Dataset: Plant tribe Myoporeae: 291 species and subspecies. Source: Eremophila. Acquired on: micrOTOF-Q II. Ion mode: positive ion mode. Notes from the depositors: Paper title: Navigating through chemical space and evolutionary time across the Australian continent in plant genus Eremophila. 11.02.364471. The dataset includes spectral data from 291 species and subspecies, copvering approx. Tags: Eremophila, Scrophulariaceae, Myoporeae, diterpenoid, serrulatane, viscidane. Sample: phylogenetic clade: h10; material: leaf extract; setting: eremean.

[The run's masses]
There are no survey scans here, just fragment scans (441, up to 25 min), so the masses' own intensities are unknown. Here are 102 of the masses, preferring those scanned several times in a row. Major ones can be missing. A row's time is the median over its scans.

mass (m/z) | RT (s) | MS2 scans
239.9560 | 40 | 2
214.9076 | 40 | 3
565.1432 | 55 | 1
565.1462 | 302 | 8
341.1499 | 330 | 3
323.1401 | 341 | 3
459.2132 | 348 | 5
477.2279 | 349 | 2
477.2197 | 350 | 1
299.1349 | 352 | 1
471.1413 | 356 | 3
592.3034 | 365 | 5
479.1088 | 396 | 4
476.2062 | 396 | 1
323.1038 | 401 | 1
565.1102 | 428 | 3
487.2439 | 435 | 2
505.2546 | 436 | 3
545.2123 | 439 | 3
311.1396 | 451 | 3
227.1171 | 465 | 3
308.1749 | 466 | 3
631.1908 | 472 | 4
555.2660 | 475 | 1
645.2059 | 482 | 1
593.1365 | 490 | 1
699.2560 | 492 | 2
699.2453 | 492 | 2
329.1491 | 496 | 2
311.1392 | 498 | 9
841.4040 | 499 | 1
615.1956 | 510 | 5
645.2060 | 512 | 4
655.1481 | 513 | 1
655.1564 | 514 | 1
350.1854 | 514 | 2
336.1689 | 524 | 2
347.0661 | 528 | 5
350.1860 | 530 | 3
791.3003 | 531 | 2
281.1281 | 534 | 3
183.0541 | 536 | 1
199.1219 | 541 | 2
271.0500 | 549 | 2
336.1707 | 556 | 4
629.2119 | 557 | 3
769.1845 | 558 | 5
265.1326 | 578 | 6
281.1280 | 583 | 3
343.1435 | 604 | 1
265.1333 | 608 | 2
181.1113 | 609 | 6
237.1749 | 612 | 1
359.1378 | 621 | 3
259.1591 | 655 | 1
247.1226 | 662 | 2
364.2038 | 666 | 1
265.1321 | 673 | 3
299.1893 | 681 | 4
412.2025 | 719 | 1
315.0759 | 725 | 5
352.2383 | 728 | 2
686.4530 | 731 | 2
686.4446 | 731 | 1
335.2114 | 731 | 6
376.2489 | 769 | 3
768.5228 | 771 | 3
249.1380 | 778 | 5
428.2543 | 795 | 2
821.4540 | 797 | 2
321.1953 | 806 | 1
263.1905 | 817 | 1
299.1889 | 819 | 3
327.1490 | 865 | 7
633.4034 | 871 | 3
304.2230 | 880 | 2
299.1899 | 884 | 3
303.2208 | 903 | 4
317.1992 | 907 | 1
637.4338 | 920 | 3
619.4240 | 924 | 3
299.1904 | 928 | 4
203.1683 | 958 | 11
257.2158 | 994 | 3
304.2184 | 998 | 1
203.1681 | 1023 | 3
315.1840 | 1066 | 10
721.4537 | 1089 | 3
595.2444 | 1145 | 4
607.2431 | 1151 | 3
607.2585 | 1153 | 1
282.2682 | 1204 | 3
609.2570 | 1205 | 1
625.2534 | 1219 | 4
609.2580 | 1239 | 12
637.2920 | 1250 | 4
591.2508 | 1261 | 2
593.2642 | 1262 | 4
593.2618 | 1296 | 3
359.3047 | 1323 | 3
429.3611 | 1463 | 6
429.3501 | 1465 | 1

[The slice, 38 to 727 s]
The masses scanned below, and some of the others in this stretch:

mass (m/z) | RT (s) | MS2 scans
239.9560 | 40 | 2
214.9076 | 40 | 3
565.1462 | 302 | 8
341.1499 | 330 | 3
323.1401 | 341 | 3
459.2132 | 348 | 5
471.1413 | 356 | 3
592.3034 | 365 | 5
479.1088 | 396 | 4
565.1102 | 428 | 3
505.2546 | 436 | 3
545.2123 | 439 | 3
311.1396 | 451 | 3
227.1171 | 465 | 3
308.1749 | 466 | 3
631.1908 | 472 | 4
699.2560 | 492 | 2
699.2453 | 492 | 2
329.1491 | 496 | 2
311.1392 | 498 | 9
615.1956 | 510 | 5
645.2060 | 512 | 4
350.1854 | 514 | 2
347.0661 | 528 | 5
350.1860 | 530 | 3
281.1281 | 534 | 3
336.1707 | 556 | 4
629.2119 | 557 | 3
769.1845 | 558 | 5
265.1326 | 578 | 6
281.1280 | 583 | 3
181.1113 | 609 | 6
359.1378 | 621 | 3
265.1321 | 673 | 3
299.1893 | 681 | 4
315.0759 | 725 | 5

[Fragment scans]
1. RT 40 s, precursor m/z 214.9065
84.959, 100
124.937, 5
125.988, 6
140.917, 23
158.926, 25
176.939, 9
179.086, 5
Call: Reads as inorganic or metal-containing ion. Confidence 0.80.

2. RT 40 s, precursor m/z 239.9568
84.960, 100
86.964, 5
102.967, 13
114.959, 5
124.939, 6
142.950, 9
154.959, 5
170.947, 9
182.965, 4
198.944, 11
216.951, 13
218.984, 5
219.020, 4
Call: Reads as inorganic or metal-containing ion. Confidence 0.80.

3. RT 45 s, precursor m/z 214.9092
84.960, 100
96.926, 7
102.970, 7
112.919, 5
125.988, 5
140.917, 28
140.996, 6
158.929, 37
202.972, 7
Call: Reads as inorganic or metal-containing ion. Confidence 0.80.

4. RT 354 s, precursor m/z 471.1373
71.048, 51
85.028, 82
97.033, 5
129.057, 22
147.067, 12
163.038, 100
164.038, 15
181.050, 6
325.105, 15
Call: Reads as metal adduct ion. Confidence 0.58.

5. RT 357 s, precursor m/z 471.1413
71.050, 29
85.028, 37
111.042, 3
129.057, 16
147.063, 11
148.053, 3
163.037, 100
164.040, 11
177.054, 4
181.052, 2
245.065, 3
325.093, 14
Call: Reads as metal adduct ion. Confidence 0.58.

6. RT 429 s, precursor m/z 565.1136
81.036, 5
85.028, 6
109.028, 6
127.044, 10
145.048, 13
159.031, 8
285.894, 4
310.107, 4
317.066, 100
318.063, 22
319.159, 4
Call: Likely Isorhamnetin 3-(6''-malonylglucoside), COc1cc(-c2oc3cc(O)cc(O)c3c(=O)c2OC2OC(COC(=O)CC(=O)O)C(O)C(O)C2O)ccc1O or a close isomer (C25H24O15, [M+H]+). A better scan would help confirm this. Confidence 0.72.
Chance of each structure for C25H24O15 [M+H]+: Isorhamnetin 3-(6''-malonylglucoside), COc1cc(-c2oc3cc(O)cc(O)c3c(=O)c2OC2OC(COC(=O)CC(=O)O)C(O)C(O)C2O)ccc1O (35%); something else (65%)

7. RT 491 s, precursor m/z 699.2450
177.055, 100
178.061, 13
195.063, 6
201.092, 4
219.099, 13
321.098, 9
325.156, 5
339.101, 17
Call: Ion formula probably C32H43O17+. Confidence 0.57.

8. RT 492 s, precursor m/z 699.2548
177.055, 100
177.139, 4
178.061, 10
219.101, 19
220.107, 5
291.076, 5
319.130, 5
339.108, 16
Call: Ion formula probably C32H43O17+. Confidence 0.78.

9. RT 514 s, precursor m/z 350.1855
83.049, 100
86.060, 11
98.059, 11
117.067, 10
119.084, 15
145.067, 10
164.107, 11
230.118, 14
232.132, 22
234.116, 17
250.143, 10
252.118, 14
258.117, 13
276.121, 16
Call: Ion formula probably C21H24N3O2+. A better scan would help confirm this. Confidence 0.66.

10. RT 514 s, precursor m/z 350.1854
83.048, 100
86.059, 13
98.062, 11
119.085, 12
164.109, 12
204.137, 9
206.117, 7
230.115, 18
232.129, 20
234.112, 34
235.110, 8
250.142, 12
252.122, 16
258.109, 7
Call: Ion formula probably C21H24N3O2+. A better scan would help confirm this. Confidence 0.67.

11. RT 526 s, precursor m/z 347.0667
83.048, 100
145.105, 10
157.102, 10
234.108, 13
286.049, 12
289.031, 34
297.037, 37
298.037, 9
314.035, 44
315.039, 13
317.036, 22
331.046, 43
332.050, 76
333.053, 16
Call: Reads as metal adduct ion. A better scan would help confirm this. Confidence 0.70.

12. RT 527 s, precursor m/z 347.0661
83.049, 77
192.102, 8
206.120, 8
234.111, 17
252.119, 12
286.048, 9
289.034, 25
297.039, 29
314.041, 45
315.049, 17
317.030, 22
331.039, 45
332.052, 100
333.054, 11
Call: Reads as metal adduct ion. A better scan would help confirm this. Confidence 0.69.

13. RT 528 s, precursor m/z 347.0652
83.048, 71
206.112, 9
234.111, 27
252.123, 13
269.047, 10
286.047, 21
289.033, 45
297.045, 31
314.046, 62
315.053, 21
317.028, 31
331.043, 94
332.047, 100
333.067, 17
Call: Reads as metal adduct ion. A better scan would help confirm this. Confidence 0.65.

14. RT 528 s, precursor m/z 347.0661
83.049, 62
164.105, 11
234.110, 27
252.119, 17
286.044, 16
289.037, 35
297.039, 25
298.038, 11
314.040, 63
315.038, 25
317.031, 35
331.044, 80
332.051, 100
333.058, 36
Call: Reads as metal adduct ion. A better scan would help confirm this. Confidence 0.69.

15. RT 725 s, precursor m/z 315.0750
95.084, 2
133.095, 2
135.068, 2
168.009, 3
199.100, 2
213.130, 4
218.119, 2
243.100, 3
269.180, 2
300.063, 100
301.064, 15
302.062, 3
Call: Reads as metal adduct ion. Confidence 0.62.

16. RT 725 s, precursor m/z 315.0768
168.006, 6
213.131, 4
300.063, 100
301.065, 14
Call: Reads as metal adduct ion. Confidence 0.62.

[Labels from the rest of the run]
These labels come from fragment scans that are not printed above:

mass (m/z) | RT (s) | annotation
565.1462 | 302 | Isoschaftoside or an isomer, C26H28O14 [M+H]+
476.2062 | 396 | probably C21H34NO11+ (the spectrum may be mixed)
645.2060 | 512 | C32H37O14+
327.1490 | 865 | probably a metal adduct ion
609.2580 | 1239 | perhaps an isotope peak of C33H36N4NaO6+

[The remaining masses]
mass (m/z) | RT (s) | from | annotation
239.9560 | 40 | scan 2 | probably an inorganic or metal-containing ion
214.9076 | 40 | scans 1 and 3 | probably an inorganic or metal-containing ion
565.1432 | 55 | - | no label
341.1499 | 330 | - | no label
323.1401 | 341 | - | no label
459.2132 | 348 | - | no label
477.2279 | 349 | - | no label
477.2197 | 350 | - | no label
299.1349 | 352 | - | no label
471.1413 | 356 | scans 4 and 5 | probably a metal adduct ion
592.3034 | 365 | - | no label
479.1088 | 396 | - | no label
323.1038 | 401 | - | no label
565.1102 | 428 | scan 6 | likely Isorhamnetin 3-(6''-malonylglucoside) or an isomer, C25H24O15 [M+H]+
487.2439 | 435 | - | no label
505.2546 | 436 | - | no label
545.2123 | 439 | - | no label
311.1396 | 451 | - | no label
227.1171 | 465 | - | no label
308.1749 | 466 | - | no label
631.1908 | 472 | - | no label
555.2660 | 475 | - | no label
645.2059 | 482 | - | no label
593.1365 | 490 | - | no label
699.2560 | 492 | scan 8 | tentatively C32H43O17+
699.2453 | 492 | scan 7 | tentatively C32H43O17+
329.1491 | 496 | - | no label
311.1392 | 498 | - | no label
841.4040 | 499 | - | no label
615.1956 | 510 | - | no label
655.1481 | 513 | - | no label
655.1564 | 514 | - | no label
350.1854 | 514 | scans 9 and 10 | tentatively C21H24N3O2+
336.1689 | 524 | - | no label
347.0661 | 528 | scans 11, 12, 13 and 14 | probably a metal adduct ion
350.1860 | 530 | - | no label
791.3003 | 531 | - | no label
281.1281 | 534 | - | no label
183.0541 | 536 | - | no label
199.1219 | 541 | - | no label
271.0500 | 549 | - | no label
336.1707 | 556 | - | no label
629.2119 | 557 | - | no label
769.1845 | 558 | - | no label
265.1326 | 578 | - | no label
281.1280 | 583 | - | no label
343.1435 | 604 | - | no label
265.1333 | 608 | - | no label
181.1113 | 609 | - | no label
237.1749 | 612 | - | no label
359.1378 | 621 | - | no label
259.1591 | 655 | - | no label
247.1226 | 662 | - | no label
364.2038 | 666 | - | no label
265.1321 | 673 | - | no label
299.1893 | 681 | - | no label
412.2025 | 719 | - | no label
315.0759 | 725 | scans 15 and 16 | probably a metal adduct ion
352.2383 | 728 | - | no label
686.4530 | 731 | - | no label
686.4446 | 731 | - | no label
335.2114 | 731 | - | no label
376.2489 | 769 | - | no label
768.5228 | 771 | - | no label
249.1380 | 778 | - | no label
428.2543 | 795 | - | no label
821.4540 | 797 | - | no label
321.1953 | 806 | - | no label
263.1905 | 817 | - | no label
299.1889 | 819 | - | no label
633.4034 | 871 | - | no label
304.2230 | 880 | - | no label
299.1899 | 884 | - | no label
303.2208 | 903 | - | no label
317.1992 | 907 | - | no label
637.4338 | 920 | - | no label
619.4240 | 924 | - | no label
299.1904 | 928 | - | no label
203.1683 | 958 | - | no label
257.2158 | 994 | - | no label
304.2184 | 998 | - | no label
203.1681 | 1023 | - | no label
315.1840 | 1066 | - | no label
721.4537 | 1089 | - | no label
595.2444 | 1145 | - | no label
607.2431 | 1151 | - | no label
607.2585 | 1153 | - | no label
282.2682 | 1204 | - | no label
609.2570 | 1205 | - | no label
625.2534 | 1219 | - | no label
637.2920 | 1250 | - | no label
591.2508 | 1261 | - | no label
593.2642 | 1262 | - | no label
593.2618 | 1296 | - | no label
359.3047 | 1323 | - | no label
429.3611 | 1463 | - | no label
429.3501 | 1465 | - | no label